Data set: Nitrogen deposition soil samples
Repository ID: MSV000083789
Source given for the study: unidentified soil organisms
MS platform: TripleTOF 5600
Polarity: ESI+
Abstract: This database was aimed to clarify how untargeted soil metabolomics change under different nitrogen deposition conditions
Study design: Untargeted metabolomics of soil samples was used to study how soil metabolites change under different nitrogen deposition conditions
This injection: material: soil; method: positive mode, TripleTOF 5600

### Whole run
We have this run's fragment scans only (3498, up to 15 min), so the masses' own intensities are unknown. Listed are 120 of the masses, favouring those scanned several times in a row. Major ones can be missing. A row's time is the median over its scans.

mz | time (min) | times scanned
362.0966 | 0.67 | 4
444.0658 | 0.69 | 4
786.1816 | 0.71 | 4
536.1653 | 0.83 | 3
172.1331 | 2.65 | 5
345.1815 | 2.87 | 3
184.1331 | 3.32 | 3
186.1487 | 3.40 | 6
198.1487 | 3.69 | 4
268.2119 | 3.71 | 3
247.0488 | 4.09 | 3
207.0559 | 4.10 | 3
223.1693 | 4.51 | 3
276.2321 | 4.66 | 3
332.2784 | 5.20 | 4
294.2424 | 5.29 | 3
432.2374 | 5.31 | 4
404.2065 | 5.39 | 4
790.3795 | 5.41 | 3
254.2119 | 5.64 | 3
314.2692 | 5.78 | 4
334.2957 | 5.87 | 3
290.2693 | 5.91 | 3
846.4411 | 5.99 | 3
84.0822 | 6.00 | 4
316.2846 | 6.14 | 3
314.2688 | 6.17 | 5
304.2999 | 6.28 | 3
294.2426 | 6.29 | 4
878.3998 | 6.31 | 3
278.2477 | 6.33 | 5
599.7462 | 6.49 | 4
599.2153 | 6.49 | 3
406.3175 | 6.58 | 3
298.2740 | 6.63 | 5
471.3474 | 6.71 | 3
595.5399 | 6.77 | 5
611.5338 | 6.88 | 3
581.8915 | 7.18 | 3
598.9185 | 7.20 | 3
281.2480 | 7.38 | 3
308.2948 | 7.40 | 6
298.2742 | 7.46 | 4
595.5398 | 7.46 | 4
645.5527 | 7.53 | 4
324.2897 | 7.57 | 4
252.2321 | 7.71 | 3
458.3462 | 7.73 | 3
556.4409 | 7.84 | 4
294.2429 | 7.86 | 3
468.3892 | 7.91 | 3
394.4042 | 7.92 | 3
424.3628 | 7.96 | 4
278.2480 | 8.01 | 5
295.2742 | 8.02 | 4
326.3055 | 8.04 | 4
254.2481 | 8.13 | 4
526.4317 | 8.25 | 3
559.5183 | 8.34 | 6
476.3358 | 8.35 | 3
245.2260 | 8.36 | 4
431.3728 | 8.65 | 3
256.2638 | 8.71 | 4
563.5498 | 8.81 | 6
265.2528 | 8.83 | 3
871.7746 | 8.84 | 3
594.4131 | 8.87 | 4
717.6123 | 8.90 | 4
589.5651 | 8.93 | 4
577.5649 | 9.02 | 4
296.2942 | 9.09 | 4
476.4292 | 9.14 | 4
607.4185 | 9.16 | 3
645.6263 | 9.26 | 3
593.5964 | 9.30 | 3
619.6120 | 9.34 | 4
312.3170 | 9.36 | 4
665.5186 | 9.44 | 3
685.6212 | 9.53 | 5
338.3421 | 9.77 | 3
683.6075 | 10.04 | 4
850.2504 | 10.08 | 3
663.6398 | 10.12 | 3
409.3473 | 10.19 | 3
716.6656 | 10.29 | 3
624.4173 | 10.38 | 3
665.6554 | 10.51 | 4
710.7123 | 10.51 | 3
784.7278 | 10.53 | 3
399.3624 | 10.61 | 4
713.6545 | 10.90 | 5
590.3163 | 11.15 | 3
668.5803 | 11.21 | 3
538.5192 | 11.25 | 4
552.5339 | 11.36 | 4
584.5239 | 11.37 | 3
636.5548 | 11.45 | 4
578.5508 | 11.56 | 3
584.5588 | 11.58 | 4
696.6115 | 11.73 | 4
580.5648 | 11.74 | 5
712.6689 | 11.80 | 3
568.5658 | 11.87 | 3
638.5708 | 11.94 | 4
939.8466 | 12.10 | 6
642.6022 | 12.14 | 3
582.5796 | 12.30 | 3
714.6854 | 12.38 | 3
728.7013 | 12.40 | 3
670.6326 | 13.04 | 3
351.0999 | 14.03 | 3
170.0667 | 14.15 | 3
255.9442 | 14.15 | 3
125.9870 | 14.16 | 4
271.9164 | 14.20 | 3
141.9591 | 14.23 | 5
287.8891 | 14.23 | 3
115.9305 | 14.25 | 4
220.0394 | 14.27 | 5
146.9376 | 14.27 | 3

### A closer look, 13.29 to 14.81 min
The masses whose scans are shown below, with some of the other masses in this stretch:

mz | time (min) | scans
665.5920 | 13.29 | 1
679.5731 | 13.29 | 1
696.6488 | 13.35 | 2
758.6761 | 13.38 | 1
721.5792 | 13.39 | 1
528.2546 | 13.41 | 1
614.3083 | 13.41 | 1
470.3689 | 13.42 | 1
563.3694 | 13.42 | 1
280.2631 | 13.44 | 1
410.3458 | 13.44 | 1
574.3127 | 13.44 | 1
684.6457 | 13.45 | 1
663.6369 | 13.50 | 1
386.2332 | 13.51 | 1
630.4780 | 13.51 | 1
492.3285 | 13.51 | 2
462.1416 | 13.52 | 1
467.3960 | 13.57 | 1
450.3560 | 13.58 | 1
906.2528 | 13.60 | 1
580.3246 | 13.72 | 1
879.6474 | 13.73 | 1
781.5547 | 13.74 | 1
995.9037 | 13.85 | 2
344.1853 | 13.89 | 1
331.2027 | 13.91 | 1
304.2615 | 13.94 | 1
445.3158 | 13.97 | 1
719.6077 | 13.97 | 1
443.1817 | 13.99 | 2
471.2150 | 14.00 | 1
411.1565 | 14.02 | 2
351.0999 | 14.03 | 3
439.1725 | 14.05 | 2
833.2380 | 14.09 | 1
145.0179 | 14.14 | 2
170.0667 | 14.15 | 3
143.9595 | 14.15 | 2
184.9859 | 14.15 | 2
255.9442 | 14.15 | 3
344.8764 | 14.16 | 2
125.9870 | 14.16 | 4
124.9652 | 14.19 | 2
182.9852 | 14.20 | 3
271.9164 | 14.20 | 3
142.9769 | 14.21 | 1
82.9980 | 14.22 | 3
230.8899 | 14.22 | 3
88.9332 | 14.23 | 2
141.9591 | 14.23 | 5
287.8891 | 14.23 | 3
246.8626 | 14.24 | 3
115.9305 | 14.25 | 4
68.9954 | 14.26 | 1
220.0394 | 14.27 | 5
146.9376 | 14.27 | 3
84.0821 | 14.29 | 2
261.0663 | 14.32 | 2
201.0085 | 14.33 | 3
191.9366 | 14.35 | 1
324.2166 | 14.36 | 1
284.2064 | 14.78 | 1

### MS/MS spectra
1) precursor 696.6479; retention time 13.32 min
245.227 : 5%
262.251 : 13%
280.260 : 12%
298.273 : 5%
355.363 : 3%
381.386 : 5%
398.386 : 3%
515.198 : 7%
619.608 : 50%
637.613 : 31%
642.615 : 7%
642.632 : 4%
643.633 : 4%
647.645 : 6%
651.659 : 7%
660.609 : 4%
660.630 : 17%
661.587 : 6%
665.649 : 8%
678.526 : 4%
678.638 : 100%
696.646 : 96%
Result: Likely formula C43H85NO5 ([M+H]+, ion C43H86NO5+). (p = 0.86). Class: Sphingolipids.
Annotated peaks: 696.646 C43H86NO5+ precursor; 678.638 C43H84NO4+; 660.630 C43H82NO3+; 642.615 C43H80NO2+; 637.613 C41H81O4+; 298.273 C18H36NO2+; 262.251 C18H32N+; 245.227 C18H29+

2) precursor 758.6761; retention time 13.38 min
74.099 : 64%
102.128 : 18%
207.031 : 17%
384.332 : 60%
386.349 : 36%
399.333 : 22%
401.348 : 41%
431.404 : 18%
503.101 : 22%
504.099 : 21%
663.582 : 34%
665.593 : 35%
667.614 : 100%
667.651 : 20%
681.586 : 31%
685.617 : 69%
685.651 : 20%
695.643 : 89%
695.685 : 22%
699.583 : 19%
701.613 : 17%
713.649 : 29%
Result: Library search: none. No confident formula. Losses from the precursor: C3H9NO2 to 667.614. By mass alone: 102.128 C6H16N+.

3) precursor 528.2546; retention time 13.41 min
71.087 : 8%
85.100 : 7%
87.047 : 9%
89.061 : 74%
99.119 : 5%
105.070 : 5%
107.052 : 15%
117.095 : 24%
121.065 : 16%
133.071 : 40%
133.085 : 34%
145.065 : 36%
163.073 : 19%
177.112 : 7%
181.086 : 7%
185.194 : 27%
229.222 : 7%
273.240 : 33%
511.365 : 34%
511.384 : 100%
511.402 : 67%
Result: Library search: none. No confident formula. By mass alone: 105.070 C8H9+, 89.061 C4H9O2+, 85.100 C6H13+, 71.087 C5H11+.

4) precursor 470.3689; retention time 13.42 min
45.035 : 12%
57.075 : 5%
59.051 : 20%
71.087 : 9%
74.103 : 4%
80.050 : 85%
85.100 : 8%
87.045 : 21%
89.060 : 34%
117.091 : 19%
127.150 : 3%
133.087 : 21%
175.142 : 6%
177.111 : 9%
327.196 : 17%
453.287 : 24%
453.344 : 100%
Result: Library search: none. No confident formula. Losses from the precursor: NH3 to 453.344. By mass alone: 89.060 C4H9O2+, 87.045 C4H7O2+, 85.100 C6H13+, 80.050 C5H6N+.

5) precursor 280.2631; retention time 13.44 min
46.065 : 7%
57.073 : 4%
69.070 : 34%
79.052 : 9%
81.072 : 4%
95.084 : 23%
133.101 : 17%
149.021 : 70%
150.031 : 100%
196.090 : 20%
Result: Best ion formula, uncertain: C18H34NO+. This scan alone may not settle the call. Much of the strong signal is not assigned to this ion.

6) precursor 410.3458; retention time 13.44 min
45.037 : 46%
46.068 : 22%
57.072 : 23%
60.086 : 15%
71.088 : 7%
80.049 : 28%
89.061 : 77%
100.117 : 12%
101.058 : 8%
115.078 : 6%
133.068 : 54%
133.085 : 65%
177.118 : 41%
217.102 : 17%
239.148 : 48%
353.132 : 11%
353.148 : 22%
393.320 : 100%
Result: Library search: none. No confident formula. Losses from the precursor: NH3 to 393.320. By mass alone: 89.061 C4H9O2+.

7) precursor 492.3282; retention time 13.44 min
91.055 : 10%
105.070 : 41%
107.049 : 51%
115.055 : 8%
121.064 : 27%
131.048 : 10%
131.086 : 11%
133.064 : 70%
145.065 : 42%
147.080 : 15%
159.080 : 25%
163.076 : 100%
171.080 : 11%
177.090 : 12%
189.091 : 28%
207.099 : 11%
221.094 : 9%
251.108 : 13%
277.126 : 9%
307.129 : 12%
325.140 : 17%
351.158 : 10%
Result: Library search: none. No confident formula. By mass alone: 131.086 C10H11+, 115.055 C9H7+, 105.070 C8H9+, 91.055 C7H7+.

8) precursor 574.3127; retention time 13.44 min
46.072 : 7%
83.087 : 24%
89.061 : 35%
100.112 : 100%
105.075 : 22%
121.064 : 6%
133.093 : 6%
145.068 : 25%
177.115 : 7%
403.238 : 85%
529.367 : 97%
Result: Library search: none. No confident formula. By mass alone: 100.112 C6H14N+, 89.061 C4H9O2+.

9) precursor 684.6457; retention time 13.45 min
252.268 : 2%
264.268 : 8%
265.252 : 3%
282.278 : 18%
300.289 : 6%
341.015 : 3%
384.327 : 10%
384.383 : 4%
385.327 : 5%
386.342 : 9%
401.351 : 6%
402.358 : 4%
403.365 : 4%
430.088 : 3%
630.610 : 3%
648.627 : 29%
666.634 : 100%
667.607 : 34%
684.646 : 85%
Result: A weak lead: Cer 42:0;O4, C42H85NO5, [M+H]+. (p = 0.54).
Annotated peaks: 684.646 C42H86NO5+ precursor; 666.634 C42H84NO4+; 648.627 C42H82NO3+; 300.289 C18H38NO2+; 282.278 C18H36NO+; 264.268 C18H34N+

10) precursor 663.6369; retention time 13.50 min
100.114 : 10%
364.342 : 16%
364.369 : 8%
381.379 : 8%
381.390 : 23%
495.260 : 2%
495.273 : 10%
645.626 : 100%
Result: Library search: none. Formula candidates: C42H83N2O3+ 0.63. The first would be C42H82N2O3 as [M+H]+. Losses from the precursor: H2O to 645.626.

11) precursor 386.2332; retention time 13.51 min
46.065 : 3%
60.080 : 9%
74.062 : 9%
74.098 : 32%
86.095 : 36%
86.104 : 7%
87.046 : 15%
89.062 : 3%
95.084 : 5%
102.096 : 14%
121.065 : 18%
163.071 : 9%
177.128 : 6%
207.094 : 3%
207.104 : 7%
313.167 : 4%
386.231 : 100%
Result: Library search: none. No confident formula. By mass alone: 86.095 C5H12N+, 60.080 C3H10N+, 46.065 C2H8N+.

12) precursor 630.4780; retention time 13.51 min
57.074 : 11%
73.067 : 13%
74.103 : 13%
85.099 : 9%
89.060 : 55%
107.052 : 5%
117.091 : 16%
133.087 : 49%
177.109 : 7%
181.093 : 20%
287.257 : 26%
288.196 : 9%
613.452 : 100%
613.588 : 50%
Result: Best ion formula, uncertain: C31H68NO11+. (p = 0.72). Class: Organooxygen compounds.
Annotated peaks: 613.452 C31H65O11+; 288.196 C18H26NO2+; 287.257 C17H35O3+; 133.087 C6H13O3+; 117.091 C6H13O2+; 89.060 C4H9O2+

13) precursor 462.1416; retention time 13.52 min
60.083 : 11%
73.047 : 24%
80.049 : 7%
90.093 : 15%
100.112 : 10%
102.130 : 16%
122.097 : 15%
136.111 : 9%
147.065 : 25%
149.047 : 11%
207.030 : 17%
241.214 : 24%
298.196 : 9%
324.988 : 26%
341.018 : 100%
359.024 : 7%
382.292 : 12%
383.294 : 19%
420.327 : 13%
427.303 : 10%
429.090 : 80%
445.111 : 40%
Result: Likely siloxane background ion. (p = 0.95)

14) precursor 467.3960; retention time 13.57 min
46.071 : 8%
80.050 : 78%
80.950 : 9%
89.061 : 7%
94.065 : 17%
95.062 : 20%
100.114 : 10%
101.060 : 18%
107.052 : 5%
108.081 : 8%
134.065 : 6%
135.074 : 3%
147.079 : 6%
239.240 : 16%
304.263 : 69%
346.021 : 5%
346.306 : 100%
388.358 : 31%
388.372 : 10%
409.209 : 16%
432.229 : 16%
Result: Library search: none. Formula candidates: C26H51N4O3+ 0.12. By mass alone: 108.081 C7H10N+, 94.065 C6H8N+, 89.061 C4H9O2+, 80.050 C5H6N+.

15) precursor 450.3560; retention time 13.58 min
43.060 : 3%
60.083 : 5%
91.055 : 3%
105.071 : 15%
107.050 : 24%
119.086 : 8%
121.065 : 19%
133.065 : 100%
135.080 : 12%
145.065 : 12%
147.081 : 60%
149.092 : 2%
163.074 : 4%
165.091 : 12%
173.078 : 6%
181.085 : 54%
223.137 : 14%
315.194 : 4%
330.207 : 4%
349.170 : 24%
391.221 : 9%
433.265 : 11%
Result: Best ion formula, uncertain: C27H48NO4+. (p = 0.53).
Annotated peaks: 181.085 C10H13O3+; 165.091 C10H13O2+; 163.074 C10H11O2+; 147.081 C10H11O+; 145.065 C10H9O+; 135.080 C9H11O+; 133.065 C9H9O+; 121.065 C8H9O+; 119.086 C9H11+; 107.050 C7H7O+; 105.071 C8H9+

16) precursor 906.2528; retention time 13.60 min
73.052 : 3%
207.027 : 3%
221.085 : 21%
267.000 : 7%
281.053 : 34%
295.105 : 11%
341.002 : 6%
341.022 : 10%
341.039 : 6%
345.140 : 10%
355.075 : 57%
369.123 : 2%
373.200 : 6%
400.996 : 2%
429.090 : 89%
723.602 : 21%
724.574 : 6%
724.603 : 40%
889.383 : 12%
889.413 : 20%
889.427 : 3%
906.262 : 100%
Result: Likely siloxane background ion. (p = 0.95)

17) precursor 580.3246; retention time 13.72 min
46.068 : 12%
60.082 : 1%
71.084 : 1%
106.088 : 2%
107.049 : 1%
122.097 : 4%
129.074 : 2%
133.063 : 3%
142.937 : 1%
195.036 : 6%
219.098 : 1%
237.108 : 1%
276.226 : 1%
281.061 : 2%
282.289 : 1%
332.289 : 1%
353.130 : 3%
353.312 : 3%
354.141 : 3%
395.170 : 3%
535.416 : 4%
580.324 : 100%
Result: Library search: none. No confident formula. By mass alone: 122.097 C8H12N+, 60.082 C3H10N+.

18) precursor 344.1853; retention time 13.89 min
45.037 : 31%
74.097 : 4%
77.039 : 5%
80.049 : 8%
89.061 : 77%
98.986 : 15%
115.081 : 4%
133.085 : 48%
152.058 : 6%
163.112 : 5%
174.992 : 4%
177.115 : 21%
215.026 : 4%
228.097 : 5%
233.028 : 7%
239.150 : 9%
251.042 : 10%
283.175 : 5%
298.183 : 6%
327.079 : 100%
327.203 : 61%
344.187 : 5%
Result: Best ion formula, uncertain: C20H26NO4+. Much of the strong signal is not assigned to this ion.

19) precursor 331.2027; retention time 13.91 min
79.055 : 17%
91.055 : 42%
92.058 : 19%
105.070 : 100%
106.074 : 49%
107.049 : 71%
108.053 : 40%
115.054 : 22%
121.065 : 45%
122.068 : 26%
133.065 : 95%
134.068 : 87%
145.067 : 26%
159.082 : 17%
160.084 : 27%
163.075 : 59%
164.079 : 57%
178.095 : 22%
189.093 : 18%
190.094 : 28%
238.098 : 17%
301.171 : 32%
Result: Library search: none. No confident formula. By mass alone: 115.054 C9H7+, 105.070 C8H9+, 79.055 C6H7+.

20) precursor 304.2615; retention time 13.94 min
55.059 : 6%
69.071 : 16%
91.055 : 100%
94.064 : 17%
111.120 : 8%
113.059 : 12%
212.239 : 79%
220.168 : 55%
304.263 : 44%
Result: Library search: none. Formula candidates: C20H34NO+ 0.57. The first would be C20H33NO as [M+H]+. If C20H34NO+: peaks explained: 220.168 C14H22NO+, 212.239 C14H30N+, 94.064 C6H8N+, 91.055 C7H7+, 69.071 C5H9+.

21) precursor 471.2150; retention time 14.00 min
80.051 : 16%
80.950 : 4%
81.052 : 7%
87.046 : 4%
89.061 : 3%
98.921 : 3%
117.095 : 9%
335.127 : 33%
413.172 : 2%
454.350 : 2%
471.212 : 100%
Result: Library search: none. No confident formula. By mass alone: 89.061 C4H9O2+, 80.051 C5H6N+.

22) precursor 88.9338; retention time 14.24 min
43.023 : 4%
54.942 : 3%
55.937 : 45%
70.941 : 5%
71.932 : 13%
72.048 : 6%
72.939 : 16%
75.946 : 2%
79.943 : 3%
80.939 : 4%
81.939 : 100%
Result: Likely inorganic or metal-containing ion. (p = 0.80)

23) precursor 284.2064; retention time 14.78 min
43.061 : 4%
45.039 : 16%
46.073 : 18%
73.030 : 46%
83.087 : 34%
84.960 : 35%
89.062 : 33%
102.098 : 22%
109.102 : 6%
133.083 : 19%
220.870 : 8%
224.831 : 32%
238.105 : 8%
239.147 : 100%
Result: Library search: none. No confident formula. Losses from the precursor: C2H7N to 239.147. By mass alone: 109.102 C8H13+, 83.087 C6H11+, 73.030 C3H5O2+.

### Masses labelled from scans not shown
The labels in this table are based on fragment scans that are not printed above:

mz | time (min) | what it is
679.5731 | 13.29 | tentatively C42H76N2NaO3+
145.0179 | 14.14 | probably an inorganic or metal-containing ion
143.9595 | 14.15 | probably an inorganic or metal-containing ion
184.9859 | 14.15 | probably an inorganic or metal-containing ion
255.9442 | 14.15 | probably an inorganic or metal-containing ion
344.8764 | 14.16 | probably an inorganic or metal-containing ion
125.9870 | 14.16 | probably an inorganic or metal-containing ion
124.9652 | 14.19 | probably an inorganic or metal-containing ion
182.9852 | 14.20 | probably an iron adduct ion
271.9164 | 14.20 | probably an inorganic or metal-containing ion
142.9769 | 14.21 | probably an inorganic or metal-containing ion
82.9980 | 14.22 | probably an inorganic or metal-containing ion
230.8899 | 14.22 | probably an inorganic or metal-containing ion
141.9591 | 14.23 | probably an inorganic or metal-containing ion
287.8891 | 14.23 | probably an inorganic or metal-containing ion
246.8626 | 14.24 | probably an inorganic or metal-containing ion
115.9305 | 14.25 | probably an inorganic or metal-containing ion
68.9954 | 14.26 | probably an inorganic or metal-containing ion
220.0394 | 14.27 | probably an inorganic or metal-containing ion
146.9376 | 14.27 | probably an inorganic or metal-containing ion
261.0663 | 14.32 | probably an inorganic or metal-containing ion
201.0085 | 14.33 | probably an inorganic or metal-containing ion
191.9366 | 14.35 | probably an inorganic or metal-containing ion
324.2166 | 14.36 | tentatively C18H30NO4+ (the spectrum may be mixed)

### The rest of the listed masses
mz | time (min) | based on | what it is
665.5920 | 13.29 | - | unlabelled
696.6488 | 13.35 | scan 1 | probably C43H85NO5 [M+H]+
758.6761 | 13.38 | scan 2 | unlabelled
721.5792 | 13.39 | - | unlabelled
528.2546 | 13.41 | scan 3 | unlabelled
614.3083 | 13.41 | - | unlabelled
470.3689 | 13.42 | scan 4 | unlabelled
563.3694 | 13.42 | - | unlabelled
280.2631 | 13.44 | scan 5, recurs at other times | tentatively C18H34NO+ (the spectrum may be mixed) (perhaps background, or a peak's tail)
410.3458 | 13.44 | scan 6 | unlabelled
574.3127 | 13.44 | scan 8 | unlabelled
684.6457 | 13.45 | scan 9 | tentatively Cer 42:0;O4, C42H85NO5 [M+H]+
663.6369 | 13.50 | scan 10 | unlabelled
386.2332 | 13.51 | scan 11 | unlabelled
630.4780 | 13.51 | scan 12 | tentatively C31H68NO11+
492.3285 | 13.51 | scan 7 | unlabelled
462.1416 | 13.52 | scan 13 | probably a siloxane background ion
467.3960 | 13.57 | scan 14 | unlabelled
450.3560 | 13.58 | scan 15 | tentatively C27H48NO4+
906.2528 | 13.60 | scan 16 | probably a siloxane background ion
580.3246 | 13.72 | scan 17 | unlabelled
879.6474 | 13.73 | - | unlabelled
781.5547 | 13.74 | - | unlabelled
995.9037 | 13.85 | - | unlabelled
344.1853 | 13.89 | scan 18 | tentatively C20H26NO4+ (the spectrum may be mixed)
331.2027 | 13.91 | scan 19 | unlabelled
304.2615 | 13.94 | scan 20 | unlabelled
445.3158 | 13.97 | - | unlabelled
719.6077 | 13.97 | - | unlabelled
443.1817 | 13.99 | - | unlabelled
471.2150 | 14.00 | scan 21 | unlabelled
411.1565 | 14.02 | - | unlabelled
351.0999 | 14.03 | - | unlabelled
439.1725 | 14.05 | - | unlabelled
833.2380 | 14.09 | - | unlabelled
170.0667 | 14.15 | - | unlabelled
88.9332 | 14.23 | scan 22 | probably an inorganic or metal-containing ion
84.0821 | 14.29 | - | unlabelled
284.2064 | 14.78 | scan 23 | unlabelled